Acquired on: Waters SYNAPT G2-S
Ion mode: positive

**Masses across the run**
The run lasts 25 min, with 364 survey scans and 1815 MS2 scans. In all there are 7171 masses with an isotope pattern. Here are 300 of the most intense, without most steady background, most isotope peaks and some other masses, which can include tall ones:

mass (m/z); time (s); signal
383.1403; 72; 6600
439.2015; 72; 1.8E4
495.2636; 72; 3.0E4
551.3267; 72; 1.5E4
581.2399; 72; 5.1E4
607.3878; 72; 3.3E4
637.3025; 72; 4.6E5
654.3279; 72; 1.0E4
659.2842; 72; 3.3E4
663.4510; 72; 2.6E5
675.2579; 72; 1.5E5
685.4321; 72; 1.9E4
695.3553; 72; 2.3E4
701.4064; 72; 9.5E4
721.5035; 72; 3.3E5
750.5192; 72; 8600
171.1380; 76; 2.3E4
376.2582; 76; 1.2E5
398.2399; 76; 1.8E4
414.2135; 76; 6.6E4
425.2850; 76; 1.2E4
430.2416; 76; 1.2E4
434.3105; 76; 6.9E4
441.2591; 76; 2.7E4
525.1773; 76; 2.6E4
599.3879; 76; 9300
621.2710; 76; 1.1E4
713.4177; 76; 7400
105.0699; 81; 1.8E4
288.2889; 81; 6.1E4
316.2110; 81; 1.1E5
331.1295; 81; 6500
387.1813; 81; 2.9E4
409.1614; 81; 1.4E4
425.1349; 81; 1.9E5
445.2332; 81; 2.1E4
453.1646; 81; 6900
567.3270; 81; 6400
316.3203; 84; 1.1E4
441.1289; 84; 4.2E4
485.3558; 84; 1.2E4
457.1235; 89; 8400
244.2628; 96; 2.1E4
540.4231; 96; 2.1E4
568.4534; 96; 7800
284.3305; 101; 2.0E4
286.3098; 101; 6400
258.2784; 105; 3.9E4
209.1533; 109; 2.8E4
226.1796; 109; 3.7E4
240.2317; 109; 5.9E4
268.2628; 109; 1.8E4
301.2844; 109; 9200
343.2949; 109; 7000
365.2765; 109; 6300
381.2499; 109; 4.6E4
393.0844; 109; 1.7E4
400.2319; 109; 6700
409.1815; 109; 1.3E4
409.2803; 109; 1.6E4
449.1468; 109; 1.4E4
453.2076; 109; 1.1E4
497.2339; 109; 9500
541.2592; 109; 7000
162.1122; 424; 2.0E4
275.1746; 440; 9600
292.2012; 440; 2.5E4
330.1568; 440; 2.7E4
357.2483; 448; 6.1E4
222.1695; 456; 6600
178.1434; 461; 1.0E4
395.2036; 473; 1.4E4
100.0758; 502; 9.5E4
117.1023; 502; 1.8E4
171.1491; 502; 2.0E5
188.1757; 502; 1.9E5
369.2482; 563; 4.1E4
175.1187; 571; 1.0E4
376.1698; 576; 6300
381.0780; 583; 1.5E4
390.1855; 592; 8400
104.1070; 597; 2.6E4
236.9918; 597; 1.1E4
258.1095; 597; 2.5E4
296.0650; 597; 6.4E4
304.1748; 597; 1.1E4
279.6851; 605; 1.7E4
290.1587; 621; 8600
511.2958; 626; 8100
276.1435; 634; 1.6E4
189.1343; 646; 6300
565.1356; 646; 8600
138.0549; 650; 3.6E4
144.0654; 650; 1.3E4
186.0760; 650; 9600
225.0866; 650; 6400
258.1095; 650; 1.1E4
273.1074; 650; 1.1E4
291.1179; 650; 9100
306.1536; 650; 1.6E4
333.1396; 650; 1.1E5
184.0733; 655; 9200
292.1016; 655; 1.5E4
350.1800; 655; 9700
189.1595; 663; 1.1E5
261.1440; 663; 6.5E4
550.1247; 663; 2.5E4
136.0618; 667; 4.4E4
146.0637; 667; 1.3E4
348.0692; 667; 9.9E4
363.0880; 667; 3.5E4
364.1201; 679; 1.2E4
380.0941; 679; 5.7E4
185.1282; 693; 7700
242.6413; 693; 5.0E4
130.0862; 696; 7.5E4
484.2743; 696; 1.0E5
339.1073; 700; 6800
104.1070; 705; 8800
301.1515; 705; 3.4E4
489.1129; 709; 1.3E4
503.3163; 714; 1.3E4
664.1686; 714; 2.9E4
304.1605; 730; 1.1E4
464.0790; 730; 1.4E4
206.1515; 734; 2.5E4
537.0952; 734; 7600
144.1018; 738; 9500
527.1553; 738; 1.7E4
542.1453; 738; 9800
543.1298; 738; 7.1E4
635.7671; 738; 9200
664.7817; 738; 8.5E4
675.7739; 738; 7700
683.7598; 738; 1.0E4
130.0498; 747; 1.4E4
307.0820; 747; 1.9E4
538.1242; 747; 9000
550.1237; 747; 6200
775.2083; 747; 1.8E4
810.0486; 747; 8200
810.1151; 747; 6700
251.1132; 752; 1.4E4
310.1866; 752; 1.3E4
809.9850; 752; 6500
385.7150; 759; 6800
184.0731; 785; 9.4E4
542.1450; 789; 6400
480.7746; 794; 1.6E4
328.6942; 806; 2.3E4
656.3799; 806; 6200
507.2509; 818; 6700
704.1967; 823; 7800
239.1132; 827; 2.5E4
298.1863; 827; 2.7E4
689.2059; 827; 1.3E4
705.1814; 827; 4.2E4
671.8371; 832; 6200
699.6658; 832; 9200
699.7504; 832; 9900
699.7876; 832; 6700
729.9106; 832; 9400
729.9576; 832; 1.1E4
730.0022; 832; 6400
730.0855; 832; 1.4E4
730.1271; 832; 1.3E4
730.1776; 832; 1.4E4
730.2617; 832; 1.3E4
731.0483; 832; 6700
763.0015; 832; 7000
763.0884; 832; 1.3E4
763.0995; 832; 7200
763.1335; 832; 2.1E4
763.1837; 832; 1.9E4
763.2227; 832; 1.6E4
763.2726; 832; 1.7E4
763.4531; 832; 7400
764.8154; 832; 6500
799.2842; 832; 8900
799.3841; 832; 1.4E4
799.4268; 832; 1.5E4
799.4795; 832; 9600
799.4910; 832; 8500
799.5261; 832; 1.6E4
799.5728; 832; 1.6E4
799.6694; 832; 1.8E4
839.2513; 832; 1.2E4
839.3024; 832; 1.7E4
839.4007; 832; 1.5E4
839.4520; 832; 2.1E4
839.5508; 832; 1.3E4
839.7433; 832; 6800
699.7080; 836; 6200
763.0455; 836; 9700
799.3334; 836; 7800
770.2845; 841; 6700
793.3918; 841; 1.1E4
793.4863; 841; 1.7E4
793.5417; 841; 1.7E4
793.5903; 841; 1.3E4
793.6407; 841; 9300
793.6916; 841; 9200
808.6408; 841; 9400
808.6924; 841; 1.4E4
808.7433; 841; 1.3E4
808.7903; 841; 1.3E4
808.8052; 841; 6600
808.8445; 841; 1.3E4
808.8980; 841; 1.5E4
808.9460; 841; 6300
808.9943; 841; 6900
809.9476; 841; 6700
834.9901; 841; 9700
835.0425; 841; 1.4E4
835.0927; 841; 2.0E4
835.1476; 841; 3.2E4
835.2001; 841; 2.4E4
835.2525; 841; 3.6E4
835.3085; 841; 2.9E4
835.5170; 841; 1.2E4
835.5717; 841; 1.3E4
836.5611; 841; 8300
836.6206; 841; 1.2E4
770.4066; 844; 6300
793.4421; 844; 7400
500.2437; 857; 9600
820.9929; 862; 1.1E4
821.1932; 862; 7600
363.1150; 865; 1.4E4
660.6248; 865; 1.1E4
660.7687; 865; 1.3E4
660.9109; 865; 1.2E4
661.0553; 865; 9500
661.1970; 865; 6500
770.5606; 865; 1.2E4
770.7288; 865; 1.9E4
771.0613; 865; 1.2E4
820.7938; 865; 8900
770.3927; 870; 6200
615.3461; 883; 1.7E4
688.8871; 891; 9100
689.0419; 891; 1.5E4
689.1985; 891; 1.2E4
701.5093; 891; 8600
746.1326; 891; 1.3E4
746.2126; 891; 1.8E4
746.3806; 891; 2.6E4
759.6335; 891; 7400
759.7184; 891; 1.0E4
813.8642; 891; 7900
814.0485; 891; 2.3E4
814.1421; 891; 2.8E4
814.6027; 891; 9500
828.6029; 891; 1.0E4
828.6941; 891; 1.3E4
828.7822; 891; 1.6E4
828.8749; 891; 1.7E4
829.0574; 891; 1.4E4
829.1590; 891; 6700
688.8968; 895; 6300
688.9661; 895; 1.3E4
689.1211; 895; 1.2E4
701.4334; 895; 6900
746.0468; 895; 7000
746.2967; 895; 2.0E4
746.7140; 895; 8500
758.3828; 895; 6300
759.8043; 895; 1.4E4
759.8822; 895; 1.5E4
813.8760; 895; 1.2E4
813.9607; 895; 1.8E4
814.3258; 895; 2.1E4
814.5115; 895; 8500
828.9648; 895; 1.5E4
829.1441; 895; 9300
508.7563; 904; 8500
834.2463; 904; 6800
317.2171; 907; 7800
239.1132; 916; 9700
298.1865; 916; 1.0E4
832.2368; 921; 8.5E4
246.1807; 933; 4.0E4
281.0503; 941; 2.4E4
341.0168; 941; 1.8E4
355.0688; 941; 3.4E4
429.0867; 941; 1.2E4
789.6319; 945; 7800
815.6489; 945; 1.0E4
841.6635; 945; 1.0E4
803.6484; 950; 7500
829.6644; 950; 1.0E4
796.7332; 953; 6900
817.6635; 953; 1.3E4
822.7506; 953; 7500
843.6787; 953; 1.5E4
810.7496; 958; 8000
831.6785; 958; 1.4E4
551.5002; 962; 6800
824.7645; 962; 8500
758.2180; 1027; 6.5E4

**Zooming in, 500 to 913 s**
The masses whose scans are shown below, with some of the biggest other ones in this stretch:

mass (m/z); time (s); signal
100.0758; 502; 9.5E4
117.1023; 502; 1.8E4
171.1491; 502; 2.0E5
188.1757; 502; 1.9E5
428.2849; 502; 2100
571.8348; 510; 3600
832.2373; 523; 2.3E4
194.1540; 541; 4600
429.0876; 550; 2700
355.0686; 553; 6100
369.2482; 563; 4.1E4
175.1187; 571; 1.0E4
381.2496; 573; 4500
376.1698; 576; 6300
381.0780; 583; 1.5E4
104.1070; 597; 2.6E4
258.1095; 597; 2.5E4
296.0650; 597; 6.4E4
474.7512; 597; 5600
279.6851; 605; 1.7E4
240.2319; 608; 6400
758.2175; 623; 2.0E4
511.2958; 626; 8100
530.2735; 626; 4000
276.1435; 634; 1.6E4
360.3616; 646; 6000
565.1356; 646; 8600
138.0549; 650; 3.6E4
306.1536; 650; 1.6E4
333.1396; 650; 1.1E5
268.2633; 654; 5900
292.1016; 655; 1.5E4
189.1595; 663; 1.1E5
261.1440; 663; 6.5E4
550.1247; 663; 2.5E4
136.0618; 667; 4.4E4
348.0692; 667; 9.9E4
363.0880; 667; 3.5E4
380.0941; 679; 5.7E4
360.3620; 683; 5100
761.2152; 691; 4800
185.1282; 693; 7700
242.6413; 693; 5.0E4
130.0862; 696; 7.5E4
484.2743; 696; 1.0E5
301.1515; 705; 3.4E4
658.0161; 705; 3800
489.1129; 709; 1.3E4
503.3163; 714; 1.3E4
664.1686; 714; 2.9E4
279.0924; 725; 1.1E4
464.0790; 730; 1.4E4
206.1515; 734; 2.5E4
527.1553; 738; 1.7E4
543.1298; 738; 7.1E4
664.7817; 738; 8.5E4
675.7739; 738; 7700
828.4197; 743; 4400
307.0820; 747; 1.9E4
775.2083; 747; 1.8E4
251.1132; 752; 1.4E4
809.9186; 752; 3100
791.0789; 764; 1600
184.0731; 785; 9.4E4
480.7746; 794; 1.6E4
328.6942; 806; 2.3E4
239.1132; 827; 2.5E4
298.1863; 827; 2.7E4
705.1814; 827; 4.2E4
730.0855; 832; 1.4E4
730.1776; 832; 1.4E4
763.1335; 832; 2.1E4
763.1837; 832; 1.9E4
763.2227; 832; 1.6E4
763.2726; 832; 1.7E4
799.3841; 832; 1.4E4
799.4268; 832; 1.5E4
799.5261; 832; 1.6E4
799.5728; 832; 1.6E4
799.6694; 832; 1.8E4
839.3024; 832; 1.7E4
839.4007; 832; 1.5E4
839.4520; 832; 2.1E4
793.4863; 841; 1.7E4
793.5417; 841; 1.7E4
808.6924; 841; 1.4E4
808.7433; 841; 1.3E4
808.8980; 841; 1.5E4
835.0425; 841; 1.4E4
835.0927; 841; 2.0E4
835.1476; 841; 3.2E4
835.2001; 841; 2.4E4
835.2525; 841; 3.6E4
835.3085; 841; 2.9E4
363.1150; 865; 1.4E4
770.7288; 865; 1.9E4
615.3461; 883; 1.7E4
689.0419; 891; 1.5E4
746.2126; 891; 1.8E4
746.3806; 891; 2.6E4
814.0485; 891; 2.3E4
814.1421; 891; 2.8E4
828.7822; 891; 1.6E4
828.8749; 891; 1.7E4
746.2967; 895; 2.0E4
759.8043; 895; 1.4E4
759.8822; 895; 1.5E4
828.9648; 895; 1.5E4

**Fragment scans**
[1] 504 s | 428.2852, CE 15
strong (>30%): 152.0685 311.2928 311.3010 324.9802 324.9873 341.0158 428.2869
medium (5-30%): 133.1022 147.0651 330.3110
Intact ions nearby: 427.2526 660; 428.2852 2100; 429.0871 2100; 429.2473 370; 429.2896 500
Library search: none. No confident formula. By mass alone: 147.0651 C6H11O4+. The spectrum may be mixed.

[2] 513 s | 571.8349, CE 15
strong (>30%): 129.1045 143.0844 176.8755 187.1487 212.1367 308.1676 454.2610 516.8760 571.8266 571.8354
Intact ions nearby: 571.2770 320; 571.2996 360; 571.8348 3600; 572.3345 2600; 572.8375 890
Likely multiply charged ion. This ion alone may not settle the call. The spectrum may be mixed.

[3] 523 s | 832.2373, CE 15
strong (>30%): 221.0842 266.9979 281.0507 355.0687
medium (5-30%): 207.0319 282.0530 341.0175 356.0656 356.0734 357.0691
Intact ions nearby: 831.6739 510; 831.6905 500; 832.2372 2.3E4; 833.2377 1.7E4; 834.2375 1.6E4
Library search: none. No confident formula.

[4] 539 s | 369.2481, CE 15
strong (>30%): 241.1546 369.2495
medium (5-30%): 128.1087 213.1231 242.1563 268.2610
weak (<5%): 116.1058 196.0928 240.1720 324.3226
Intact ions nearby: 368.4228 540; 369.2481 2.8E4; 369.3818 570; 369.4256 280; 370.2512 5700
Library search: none. Tentative formulas, best first: C18H33N4O4+ 0.65. The first would be C18H32N4O4 as [M+H]+. Under C18H33N4O4+: fragment formulas: 241.1546 C12H21N2O3+, 213.1231 C10H17N2O3+.

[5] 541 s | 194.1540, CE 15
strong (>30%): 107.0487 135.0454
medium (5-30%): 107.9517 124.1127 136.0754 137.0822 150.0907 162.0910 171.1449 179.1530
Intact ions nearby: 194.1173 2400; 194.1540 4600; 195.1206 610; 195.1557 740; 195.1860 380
Tentative composition C12H20NO+. A better scan would help confirm this.

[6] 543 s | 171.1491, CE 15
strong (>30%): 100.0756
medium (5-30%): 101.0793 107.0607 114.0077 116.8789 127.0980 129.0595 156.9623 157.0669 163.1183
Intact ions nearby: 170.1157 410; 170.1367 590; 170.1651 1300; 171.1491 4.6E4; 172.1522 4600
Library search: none. No confident formula. By mass alone: 127.0980 C5H11N4+, 100.0756 C5H10NO+.

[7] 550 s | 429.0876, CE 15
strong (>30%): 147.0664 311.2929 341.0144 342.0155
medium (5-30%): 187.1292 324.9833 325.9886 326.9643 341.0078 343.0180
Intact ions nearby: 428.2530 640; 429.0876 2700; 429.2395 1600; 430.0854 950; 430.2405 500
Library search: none. No confident formula. By mass alone: 147.0664 C7H7N4+. The spectrum may be mixed.

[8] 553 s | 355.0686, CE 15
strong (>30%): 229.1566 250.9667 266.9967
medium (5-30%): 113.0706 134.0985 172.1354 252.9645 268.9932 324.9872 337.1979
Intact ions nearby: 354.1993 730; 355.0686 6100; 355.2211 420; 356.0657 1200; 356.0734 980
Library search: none. No confident formula. By mass alone: 113.0706 C5H9N2O+.

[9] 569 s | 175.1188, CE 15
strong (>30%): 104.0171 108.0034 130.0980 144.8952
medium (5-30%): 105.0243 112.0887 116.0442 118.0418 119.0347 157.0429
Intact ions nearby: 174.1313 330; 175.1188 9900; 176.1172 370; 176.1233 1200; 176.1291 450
Tentative composition C6H15N4O2+. Some main peaks are unassigned, so the spectrum may be mixed.

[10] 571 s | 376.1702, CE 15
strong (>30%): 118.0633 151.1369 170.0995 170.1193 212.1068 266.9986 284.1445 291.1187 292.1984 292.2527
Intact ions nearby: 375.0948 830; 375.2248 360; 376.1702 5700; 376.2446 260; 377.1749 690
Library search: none. No confident formula.

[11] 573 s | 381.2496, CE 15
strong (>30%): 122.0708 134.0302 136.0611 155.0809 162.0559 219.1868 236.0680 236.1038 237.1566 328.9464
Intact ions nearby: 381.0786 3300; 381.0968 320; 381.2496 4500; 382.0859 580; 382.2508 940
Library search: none. No confident formula. By mass alone: 155.0809 C7H11N2O2+, 122.0708 C6H8N3+. The spectrum may be mixed.

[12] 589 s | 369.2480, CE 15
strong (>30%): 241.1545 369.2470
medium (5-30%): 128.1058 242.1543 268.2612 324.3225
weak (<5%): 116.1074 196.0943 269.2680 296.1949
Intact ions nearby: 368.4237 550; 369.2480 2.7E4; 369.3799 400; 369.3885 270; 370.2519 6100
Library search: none. Tentative formulas, best first: C18H33N4O4+ 0.70. The first would be C18H32N4O4 as [M+H]+. Under C18H33N4O4+: fragment formulas: 242.1543 C16H20NO+, 241.1545 C12H21N2O3+, 116.1074 C6H14NO+.

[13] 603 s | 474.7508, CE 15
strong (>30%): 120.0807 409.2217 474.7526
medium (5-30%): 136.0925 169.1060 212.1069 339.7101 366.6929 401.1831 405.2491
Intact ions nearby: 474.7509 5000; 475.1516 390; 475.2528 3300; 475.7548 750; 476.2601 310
Likely multiply charged ion. This ion alone may not settle the call. The spectrum may be mixed.

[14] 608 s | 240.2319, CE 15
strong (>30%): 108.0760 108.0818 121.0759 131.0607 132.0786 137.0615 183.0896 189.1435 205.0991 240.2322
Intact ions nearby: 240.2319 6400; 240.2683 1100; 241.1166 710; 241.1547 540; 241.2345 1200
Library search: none. No confident formula.

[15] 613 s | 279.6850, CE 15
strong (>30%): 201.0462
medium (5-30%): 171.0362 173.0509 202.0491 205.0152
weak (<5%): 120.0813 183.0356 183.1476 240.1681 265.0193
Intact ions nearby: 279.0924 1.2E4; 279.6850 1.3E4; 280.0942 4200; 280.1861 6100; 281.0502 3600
Likely multiply charged ion. This ion alone may not settle the call. The spectrum may be mixed.

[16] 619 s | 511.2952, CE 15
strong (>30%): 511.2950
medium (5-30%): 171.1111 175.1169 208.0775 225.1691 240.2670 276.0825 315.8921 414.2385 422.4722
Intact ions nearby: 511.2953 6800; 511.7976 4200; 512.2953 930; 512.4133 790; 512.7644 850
Likely multiply charged ion. This ion alone may not settle the call. The spectrum may be mixed.

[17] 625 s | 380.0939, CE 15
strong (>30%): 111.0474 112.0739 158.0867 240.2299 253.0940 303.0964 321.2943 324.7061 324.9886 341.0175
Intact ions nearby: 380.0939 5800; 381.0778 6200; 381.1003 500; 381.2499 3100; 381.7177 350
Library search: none. No confident formula.

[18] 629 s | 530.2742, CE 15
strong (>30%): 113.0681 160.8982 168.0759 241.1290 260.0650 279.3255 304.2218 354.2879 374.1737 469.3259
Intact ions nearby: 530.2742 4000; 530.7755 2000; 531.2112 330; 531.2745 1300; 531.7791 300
Likely multiply charged ion. This ion alone may not settle the call. The spectrum may be mixed.

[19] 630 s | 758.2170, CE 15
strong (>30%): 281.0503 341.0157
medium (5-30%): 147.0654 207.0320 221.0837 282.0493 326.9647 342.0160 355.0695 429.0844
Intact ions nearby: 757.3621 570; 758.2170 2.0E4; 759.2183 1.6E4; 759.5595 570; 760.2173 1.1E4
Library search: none. No confident formula. By mass alone: 147.0654 C6H11O4+.

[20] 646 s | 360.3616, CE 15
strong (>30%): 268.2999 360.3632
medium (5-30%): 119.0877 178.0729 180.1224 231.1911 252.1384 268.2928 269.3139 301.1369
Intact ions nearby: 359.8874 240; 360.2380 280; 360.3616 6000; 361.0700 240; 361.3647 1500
[M]+ of C25H46N; a weak lead is Cetalkonium, CCCCCCCCCCCCCCCC[N+](C)(C)Cc1ccccc1 or something close to it. Likely class: Benzene and substituted derivatives.
Fragment ions:
  268.2999: C18H38N+ (C7H8 lost)
  360.3632: C25H46N+ precursor

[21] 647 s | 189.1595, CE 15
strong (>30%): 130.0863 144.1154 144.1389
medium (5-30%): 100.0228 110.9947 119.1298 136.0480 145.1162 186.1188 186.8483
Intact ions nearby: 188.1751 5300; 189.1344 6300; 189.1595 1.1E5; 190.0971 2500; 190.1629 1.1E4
Tentative composition C9H21N2O2+.
Fragment ions:
  130.0863: C6H12NO2+ (C3H9N lost)
  144.1389: C8H18NO+ (CH3NO lost)

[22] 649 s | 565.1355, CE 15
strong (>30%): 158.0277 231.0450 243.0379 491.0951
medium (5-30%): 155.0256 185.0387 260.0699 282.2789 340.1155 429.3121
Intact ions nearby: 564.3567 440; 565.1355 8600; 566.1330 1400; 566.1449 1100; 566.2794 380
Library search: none. No confident formula.

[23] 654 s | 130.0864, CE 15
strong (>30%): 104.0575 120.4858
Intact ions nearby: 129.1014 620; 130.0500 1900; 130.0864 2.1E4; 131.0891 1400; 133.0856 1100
Tentative composition C6H12NO2+. Possibly formed in the source. Some main peaks are unassigned, so the spectrum may be mixed.

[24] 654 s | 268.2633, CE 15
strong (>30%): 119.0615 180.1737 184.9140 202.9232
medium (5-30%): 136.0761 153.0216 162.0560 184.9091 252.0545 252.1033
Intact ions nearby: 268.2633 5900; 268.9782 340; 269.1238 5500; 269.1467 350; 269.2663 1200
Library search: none. No confident formula.

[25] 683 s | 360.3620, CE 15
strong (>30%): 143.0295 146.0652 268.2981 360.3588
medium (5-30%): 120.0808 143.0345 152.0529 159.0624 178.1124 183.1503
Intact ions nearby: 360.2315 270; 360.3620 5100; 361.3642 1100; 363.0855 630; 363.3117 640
Tentative composition C25H46N+. Some main peaks are unassigned, so the spectrum may be mixed.

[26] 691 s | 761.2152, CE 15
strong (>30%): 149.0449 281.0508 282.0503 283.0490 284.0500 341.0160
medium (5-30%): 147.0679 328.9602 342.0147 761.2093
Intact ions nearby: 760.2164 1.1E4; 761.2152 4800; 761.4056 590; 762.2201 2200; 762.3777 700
Likely siloxane background ion. A better scan would help confirm this. The spectrum may be mixed.

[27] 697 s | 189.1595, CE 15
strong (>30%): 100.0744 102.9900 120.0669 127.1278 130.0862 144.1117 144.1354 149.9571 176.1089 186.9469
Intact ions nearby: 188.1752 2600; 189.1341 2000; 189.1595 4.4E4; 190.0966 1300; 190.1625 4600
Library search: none. No confident formula. Losses from the precursor: C3H9N to 130.0862. By mass alone: 130.0862 C6H12NO2+.

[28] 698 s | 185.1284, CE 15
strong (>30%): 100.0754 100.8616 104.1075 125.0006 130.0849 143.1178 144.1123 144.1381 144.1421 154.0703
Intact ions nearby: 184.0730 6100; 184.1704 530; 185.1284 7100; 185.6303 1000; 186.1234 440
Likely multiply charged ion. This ion alone may not settle the call.

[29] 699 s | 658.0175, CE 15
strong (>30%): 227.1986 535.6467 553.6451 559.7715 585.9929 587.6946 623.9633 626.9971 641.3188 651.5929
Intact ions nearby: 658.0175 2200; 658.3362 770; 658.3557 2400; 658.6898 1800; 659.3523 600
Likely multiply charged ion. This ion alone may not settle the call. The spectrum may be mixed.

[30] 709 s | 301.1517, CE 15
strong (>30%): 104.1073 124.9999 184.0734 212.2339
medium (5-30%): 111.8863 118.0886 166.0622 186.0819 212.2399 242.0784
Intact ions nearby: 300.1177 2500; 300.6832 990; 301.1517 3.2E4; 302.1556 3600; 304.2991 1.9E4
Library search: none. Tentative formulas, best first: C10H26N2O6P+ 0.15. Losses from the precursor: C3H9N to 242.0784. By mass alone: 104.1073 C5H14NO+.

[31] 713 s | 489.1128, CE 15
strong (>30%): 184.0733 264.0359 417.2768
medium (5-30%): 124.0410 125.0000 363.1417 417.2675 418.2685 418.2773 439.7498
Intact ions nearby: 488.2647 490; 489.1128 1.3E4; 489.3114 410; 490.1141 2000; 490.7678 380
Ion formula C14H27N4O11P2+; adduct and structure open.

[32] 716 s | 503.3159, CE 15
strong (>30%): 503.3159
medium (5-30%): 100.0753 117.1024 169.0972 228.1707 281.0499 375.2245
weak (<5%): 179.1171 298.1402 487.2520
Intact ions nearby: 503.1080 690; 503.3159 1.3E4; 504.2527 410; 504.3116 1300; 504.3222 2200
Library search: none. No confident formula. By mass alone: 169.0972 C8H13N2O2+, 117.1024 C5H13N2O+, 100.0753 C5H10NO+.

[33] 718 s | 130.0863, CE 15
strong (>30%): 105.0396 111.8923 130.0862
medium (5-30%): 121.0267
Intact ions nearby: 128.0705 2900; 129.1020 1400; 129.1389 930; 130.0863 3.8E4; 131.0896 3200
Tentative composition C6H12NO2+. A better scan would help confirm this.

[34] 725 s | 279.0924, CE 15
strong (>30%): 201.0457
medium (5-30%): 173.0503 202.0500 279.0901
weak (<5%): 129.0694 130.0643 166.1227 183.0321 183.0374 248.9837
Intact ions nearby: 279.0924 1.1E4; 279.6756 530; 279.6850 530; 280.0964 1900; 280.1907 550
Tentative composition C18H16OP+. This spectrum alone may not be enough to confirm it.
Structure candidates for C18H15OP [M+H]+, most likely first:
  Triphenylphosphine oxide, O=P(c1ccccc1)(c1ccccc1)c1ccccc1 (47%)
  not listed (53%)
Fragment ions:
  201.0457: C12H10OP+ (C6H6 lost)
  279.0901: C18H16OP+ precursor

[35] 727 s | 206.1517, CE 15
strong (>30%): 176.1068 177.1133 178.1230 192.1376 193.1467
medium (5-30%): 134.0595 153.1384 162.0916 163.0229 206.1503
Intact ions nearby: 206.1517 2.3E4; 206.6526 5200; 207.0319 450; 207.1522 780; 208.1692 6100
Likely multiply charged ion. This ion alone may not settle the call.

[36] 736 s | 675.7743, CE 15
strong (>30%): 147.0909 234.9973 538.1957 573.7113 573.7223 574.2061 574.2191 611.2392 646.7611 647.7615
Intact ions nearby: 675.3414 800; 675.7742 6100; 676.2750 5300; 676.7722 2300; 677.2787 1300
Likely multiply charged ion. This ion alone may not settle the call. The spectrum may be mixed.

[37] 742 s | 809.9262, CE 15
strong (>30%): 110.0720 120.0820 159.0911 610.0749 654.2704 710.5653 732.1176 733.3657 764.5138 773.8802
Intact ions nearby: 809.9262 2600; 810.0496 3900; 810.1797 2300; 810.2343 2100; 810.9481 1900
Likely multiply charged ion. This ion alone may not settle the call. The spectrum may be mixed.

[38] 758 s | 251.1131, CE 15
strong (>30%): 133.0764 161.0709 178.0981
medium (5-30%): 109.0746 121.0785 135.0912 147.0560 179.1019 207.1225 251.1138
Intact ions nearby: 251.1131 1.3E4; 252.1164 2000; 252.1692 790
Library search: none. Tentative formulas, best first: C11H15N4O3+ 0.52. The first would be C11H14N4O3 as [M+H]+. Under C11H15N4O3+: peaks explained: 178.0981 C9H12N3O+, 161.0709 C9H9N2O+, 147.0560 C8H7N2O+, 135.0912 C8H11N2+, 133.0764 C8H9N2+.

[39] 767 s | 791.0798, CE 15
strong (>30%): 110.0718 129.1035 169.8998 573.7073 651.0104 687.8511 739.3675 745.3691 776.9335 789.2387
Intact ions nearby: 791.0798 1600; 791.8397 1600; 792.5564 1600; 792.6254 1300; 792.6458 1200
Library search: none. No confident formula. The spectrum may be mixed.

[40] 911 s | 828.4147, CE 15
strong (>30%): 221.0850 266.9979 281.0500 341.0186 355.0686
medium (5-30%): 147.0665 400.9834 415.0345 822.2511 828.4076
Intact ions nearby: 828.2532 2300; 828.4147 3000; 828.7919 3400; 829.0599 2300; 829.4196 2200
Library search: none. No confident formula. By mass alone: 147.0665 C7H7N4+. The spectrum may be mixed.

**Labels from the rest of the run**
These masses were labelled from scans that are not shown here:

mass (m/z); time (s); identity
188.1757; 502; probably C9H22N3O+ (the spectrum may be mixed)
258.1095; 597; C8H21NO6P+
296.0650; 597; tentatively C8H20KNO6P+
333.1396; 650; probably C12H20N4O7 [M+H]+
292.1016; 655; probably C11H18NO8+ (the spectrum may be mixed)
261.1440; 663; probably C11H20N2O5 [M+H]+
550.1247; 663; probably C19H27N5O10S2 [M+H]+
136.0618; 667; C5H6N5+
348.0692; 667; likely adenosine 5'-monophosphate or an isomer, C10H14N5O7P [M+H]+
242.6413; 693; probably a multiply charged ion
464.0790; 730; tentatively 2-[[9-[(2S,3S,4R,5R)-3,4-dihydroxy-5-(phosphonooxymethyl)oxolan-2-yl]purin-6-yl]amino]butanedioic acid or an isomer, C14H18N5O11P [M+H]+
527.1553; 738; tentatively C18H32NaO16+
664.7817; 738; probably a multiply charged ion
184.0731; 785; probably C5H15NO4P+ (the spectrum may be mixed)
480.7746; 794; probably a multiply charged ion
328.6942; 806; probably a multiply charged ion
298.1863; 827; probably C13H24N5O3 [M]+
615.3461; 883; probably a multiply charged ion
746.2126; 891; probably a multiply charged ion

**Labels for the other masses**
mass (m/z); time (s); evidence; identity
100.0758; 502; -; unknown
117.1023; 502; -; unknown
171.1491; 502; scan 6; unknown
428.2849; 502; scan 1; unknown
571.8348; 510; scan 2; probably a multiply charged ion
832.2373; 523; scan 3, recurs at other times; unknown (perhaps background, or a peak's tail)
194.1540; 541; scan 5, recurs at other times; tentatively C12H20NO+ (perhaps background, or a peak's tail)
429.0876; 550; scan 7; unknown
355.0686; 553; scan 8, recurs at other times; unknown (perhaps background, or a peak's tail)
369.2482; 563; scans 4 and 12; unknown
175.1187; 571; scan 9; tentatively C6H15N4O2+ (the spectrum may be mixed)
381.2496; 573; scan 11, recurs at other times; unknown (perhaps background, or a peak's tail)
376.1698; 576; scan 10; unknown
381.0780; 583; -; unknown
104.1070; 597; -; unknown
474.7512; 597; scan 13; probably a multiply charged ion
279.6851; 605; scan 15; probably a multiply charged ion
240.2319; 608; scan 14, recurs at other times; unknown (perhaps background, or a peak's tail)
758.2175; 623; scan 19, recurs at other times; unknown (perhaps background, or a peak's tail)
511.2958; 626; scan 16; probably a multiply charged ion
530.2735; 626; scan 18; probably a multiply charged ion
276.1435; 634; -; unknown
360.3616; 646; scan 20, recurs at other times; tentatively Cetalkonium or an isomer, C25H46N [M]+, usually a lab contaminant (perhaps background, or a peak's tail)
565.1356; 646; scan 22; unknown
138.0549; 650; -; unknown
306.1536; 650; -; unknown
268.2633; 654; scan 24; unknown
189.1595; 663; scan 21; tentatively C9H21N2O2+
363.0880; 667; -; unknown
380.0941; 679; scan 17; unknown
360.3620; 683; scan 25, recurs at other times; tentatively C25H46N+ (the spectrum may be mixed) (perhaps background, or a peak's tail)
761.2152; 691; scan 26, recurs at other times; probably a siloxane background ion (perhaps background, or a peak's tail)
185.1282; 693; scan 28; probably a multiply charged ion
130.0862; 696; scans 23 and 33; tentatively C6H12NO2+ (the spectrum may be mixed)
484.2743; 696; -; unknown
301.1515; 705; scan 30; unknown
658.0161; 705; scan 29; probably a multiply charged ion
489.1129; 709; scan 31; probably C14H27N4O11P2+
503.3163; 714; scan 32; unknown
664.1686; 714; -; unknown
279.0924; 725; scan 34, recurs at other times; tentatively C18H16OP+ (perhaps background, or a peak's tail)
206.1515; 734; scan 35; probably a multiply charged ion
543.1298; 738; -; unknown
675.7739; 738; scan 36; probably a multiply charged ion
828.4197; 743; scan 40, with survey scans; probably an isotope peak of 827.7380
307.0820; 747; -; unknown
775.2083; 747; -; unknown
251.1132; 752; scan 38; unknown
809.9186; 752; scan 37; probably a multiply charged ion
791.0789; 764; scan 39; unknown
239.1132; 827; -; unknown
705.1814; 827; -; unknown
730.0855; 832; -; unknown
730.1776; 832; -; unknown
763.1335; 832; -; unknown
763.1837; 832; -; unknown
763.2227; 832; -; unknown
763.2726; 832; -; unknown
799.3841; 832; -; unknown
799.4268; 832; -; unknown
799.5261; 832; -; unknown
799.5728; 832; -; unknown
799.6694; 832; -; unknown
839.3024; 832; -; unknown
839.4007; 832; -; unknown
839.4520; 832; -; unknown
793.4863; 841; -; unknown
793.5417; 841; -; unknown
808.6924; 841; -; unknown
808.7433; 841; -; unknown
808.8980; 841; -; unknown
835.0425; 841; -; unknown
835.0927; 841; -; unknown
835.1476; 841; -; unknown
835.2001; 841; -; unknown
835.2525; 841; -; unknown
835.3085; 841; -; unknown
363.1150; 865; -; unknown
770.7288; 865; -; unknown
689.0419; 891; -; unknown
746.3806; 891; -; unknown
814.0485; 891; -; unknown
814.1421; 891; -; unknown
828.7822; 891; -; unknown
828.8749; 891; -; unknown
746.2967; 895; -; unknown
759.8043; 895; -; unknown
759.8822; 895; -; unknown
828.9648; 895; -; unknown